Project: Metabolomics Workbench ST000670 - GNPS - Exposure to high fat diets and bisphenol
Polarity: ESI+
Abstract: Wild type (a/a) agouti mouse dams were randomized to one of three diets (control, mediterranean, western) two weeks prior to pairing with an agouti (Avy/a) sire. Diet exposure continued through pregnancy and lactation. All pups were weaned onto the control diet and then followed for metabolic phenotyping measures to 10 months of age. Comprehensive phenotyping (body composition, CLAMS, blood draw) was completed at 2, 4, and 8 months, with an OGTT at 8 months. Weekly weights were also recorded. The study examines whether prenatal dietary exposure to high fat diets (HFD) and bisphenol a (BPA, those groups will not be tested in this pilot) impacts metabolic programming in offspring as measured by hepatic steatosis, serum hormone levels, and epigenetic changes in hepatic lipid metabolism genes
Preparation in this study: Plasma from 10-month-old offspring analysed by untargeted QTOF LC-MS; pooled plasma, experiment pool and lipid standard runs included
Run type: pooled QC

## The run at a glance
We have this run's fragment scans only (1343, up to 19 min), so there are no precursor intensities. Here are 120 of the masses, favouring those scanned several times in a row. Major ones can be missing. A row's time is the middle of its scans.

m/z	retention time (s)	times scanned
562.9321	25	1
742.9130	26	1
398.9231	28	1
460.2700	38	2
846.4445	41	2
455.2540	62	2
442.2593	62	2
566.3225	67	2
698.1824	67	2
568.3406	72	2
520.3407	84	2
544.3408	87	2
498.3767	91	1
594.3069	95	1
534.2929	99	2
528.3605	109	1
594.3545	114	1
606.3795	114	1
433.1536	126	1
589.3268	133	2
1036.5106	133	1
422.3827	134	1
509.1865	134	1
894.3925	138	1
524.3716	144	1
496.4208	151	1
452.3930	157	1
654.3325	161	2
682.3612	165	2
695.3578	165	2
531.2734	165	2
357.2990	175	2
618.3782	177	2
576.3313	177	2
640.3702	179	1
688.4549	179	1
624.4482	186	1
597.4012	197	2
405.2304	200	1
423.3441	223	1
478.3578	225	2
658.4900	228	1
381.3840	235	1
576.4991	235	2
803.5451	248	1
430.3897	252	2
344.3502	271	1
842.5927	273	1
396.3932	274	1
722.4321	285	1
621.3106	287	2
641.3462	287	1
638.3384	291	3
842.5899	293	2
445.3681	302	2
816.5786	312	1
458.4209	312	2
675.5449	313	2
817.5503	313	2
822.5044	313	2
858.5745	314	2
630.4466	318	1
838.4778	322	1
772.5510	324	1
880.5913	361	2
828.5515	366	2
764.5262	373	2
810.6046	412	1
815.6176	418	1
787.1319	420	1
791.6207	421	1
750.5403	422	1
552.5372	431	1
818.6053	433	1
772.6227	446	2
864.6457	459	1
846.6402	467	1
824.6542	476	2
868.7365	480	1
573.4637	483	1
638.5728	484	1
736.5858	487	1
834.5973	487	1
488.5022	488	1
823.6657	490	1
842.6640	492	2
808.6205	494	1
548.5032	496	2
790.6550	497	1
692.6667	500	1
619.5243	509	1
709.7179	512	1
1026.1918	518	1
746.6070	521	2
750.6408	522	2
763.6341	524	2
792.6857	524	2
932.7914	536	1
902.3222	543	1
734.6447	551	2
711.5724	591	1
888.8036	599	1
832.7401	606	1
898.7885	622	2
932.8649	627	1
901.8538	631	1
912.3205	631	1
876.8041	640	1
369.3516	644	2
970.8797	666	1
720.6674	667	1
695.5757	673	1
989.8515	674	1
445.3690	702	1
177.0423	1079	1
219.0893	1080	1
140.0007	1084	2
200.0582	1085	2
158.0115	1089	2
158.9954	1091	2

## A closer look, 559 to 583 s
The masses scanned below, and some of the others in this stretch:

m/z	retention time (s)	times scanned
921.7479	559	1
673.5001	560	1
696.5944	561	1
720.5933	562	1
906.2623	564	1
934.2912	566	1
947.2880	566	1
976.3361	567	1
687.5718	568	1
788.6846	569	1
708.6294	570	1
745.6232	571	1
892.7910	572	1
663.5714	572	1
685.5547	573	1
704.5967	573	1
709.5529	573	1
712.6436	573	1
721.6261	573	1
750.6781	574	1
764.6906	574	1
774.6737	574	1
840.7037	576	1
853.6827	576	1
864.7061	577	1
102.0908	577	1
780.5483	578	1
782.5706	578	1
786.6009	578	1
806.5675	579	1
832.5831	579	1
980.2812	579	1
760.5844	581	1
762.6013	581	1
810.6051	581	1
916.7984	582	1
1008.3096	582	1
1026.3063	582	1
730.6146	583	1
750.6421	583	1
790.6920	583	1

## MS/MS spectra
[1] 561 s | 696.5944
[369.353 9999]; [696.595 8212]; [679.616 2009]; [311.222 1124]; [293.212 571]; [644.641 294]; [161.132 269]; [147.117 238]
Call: Likely formula C45H74O4 ([M+NH4]+, ion C45H78NO4+). Class: Steroids and steroid derivatives.
Peak assignments:
m/z 293.212 C18H29O3+
m/z 311.222 C18H31O4+
m/z 369.353 C27H45+
m/z 696.595 precursor

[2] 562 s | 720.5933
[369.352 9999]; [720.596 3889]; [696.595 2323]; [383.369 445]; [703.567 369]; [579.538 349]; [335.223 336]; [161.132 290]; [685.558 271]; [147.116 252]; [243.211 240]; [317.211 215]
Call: [M+NH4]+ of C47H74O4, probably CCCCCC(O)C=CC1C(=O)C=CC1CC=CCCCC(=O)OC1CCC2(C)C(=CCC3C2CCC2(C)C(C(C)CCCC(C)C)CCC32)C1. Class: Steroids and steroid derivatives.
Peak assignments:
m/z 369.352 C27H45+ (piece *C1CCC2(C)C(=CCC3C2CCC2(C)C(C(C)CCCC(C)C)CCC32)C1)
m/z 383.369 C28H47+
m/z 720.596 precursor
Chance of each structure for C47H74O4 [M+NH4]+:
CCCCCC(O)C=CC1C(=O)C=CC1CC=CCCCC(=O)OC1CCC2(C)C(=CCC3C2CCC2(C)C(C(C)CCCC(C)C)CCC32)C1 74%
something else 26%

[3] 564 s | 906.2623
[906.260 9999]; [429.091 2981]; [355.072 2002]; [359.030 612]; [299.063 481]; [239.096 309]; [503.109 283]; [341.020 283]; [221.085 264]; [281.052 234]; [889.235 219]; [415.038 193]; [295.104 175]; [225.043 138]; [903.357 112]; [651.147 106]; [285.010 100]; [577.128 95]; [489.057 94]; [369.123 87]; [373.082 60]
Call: Likely siloxane background ion.

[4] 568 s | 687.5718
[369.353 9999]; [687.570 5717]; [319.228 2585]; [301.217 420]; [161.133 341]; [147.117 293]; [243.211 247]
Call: Likely inorganic or metal-containing ion. This scan alone may not settle the call.

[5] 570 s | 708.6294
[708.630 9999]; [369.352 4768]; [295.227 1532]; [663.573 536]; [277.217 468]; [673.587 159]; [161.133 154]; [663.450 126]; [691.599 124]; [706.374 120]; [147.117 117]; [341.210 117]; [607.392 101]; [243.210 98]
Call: [M+NH4]+ of C47H78O3; a weak lead is CCCCCc1oc(CCCCCCCCC(=O)OC2CCC3(C)C(=CCC4C3CCC3(C)C(C(C)CCCC(C)C)CCC43)C2)c(C)c1C or something close to it. Class: Steroids and steroid derivatives.
Peak assignments:
m/z 277.217 C18H29O2+
m/z 295.227 C18H31O3+
m/z 369.352 C27H45+
m/z 663.573 C45H75O3+ loss of C2H7N
m/z 708.630 precursor
Chance of each structure for C47H78O3 [M+NH4]+:
CCCCCc1oc(CCCCCCCCC(=O)OC2CCC3(C)C(=CCC4C3CCC3(C)C(C(C)CCCC(C)C)CCC43)C2)c(C)c1C 7%
CCCCCCc1cc(C)c(CCCCCCCCC(=O)OC2CCC3(C)C(=CCC4C3CCC3(C)C(C(C)CCCC(C)C)CCC43)C2)o1 6%
CCCc1oc(CCCCCCCCCCC(=O)OC2CCC3(C)C(=CCC4C3CCC3(C)C(C(C)CCCC(C)C)CCC43)C2)c(C)c1C 4%
something else 83%

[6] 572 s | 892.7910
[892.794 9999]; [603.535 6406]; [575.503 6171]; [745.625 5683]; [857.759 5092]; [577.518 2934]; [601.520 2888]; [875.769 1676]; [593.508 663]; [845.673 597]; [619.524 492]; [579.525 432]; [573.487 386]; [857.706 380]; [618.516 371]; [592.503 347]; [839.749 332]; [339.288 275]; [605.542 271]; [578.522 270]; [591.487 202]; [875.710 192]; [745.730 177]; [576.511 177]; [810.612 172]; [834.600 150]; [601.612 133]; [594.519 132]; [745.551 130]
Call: Likely formula C55H102O7 ([M+NH4]+, ion C55H106NO7+). Class: Glycerolipids.
Peak assignments:
m/z 339.288 C21H39O3+
m/z 575.503 C37H67O4+
m/z 577.518 C37H69O4+
m/z 603.535 C39H71O4+
m/z 839.749 C55H99O5+ loss of 2 H2O + NH3
m/z 857.759 C55H101O6+ loss of H2O + NH3
m/z 875.769 C55H103O7+ loss of NH3
m/z 892.794 precursor

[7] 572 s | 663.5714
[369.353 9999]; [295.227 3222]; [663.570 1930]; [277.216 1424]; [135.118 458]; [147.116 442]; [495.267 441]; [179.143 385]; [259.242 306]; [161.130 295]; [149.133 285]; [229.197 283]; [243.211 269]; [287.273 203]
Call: Likely formula C45H74O3 ([M+H]+, ion C45H75O3+). Class: Steroids and steroid derivatives.
Peak assignments:
m/z 135.118 C10H15+
m/z 147.116 C11H15+
m/z 277.216 C18H29O2+
m/z 295.227 C18H31O3+
m/z 369.353 C27H45+
m/z 663.570 precursor
Chance of each structure for C45H74O3 [M+H]+:
CCCCCc1oc(CCCCCCC(=O)OC2CCC3(C)C(=CCC4C3CCC3(C)C(C(C)CCCC(C)C)CCC43)C2)c(C)c1C 14%
something else 86%

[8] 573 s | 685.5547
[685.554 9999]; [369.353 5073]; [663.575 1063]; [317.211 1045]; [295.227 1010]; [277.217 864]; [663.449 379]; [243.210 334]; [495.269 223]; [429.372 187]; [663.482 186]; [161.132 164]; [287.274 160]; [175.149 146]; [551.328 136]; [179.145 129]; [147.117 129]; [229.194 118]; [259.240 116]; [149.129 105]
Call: Comes out with scan 7, and the two masses fit one molecule, C45H74O3, as [M+H]+ there and [M+Na]+ here. That would make the ion C45H74NaO3+.
Peak assignments:
m/z 277.217 C18H29O2+
m/z 369.353 C27H45+
m/z 685.554 precursor

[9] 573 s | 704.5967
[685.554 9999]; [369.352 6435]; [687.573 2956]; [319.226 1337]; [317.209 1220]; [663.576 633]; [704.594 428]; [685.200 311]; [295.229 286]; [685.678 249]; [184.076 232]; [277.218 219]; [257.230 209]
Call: Tentative composition C47H78NO3+.
Peak assignments:
m/z 317.209 C20H29O3+
m/z 319.226 C20H31O3+
m/z 369.352 C27H45+
m/z 663.576 C45H75O3+ loss of C2H3N
m/z 687.573 C47H75O3+ loss of NH3
m/z 704.594 precursor

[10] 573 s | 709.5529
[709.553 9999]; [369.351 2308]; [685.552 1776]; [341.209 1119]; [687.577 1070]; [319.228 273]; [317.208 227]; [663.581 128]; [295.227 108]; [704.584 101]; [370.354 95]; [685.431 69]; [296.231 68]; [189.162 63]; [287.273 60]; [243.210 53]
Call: Tentatively the lipid CE 20:5;O (C47H74O3, [M+Na]+). Another ion of the same compound would help confirm this.
Peak assignments:
m/z 317.208 C18H30NaO3+
m/z 319.228 C20H31O3+
m/z 709.553 precursor

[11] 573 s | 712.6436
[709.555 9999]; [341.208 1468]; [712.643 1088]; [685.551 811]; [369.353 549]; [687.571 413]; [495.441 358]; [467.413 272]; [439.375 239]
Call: The ion is C43H86NO6+. This scan alone may not settle the call. Some main peaks are unassigned, so the spectrum may be mixed.

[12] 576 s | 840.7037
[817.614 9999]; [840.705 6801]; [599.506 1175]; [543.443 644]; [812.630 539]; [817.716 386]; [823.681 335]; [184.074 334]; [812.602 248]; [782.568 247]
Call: Tentative composition C53H94NO6+. This scan alone may not settle the call. Some main peaks are unassigned, so the spectrum may be mixed.

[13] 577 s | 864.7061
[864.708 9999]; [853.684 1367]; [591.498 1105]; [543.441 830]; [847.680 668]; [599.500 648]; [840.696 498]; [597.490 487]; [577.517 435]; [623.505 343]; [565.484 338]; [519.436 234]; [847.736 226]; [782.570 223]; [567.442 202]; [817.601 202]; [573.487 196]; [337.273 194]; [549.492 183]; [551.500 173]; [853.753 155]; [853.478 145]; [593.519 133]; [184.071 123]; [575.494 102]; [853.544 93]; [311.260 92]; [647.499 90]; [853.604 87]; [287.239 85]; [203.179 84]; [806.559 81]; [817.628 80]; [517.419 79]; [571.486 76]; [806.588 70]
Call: Lipid: TG 52:8 (C55H90O6, [M+NH4]+).
Peak assignments:
m/z 203.179 C15H23+
m/z 287.239 C20H31O+
m/z 311.260 C19H35O3+
m/z 337.273 C21H37O3+
m/z 543.441 C35H59O4+
m/z 551.500 C35H67O4+
m/z 565.484 C35H65O5+
m/z 567.442 C37H59O4+
m/z 571.486 C41H63O+
m/z 573.487 C37H65O4+
m/z 577.517 C37H69O4+
m/z 591.498 C37H67O5+
m/z 597.490 C39H65O4+
m/z 599.500 C39H67O4+
m/z 623.505 C41H67O4+
m/z 647.499 C43H67O4+
m/z 847.680 C55H91O6+ loss of NH3
m/z 864.708 precursor

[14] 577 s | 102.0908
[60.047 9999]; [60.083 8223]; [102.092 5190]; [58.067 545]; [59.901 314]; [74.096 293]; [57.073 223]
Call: Tentative composition C5H12NO+.

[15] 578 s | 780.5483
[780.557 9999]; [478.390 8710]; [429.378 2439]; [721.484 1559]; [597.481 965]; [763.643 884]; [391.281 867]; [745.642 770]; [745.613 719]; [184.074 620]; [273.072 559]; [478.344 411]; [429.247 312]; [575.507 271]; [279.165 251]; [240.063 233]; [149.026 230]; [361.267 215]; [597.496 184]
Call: Tentatively the lipid PC 34:2 (C42H80NO8P, [M+Na]+). This scan alone may not settle the call.
Peak assignments:
m/z 721.484 C39H71NaO8P+ loss of C3H9N
m/z 780.557 precursor

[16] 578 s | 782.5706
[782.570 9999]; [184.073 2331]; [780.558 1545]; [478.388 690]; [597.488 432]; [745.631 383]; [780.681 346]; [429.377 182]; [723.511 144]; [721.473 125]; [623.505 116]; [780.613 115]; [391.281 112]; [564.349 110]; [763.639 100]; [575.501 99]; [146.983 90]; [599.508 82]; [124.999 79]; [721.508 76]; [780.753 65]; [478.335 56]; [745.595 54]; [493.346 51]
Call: The ion is C42H82NNaO8P+. Class: Glycerophospholipids. Another ion of the same compound would help confirm this.
Peak assignments:
m/z 391.281 C22H40NaO4+
m/z 782.570 precursor

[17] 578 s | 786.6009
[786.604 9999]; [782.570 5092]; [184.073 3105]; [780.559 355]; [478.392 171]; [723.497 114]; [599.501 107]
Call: Level 3: PC 36:2 | C44H84NO8P | [M+H]+.
Peak assignments:
m/z 184.073 C5H15NO4P+
m/z 786.604 precursor

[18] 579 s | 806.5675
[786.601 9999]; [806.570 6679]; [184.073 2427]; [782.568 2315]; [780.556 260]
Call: Tentative composition C46H81NO8P+. This scan alone may not settle the call.

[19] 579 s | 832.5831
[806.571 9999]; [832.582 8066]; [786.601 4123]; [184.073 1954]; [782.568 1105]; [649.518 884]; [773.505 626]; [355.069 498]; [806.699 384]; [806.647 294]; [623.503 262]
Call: Tentative composition C46H84NNaO8P+.

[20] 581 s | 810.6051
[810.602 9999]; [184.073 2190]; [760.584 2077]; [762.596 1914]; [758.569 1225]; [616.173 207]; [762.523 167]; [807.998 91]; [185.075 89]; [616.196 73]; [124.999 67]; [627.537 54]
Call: Level 3: PC 38:4 | C46H84NO8P | [M+H]+.
Peak assignments:
m/z 184.073 C5H15NO4P+
m/z 758.569 C42H81NO8P+ loss of C4H4
m/z 760.584 C42H83NO8P+ loss of C4H2
m/z 810.602 precursor

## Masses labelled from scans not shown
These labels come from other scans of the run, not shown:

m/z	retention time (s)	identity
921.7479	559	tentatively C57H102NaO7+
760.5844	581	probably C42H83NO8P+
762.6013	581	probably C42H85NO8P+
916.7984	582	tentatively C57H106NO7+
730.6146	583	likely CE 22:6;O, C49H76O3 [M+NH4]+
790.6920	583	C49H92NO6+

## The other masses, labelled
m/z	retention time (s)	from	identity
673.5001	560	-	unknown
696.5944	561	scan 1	probably C45H74O4 [M+NH4]+
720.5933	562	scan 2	likely CCCCCC(O)C=CC1C(=O)C=CC1CC=CCCCC(=O)OC1CCC2(C)C(=CCC3C2CCC2(C)C(C(C)CCCC(C)C)CCC32)C1, C47H74O4 [M+NH4]+
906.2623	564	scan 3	probably a siloxane background ion
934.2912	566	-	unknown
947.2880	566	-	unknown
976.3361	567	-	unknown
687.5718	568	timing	probably [M+H]+ of the molecule that gives 709.5529 (tentatively CE 20:5;O)
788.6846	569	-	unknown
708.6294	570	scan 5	tentatively CCCCCc1oc(CCCCCCCCC(=O)OC2CCC3(C)C(=CCC4C3CCC3(C)C(C(C)CCCC(C)C)CCC43)C2)c(C)c1C or an isomer, C47H78O3 [M+NH4]+
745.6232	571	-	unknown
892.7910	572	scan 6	probably C55H102O7 [M+NH4]+
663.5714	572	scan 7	probably C45H74O3 [M+H]+
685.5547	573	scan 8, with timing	probably [M+Na]+ of the molecule that gives 663.5714 (C45H74O3)
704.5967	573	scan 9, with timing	probably [M+NH4]+ of the molecule that gives 709.5529 (tentatively CE 20:5;O)
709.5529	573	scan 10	tentatively CE 20:5;O, C47H74O3 [M+Na]+
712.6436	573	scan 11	probably C43H86NO6+ (the spectrum may be mixed)
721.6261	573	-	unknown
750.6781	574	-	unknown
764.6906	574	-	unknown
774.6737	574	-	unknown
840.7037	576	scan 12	tentatively C53H94NO6+ (the spectrum may be mixed)
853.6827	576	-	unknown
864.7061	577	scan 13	TG 52:8, C55H90O6 [M+NH4]+
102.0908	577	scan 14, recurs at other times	tentatively C5H12NO+ (perhaps background, or a peak's tail)
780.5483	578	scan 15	tentatively PC 34:2, C42H80NO8P [M+Na]+
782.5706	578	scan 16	probably C42H82NNaO8P+
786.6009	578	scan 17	PC 36:2, C44H84NO8P [M+H]+
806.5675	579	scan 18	tentatively C46H81NO8P+
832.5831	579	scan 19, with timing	probably [M+Na]+ of the molecule that gives 810.6051 (PC 38:4)
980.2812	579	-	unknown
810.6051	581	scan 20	PC 38:4, C46H84NO8P [M+H]+
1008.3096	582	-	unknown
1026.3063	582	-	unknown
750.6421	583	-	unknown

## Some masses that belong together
- At 572 s, 2 masses probably come from one molecule, C45H74O3: 663.5714 [M+H]+ and 685.5547 [M+Na]+.
- At 573 s, 3 masses probably come from one molecule, tentatively CE 20:5;O (C47H74O3): 709.5529 [M+Na]+, 687.5718 [M+H]+ and 704.5967 [M+NH4]+.
- At 581 s, 2 masses probably come from one molecule, PC 38:4 (C46H84NO8P): 810.6051 [M+H]+ and 832.5831 [M+Na]+.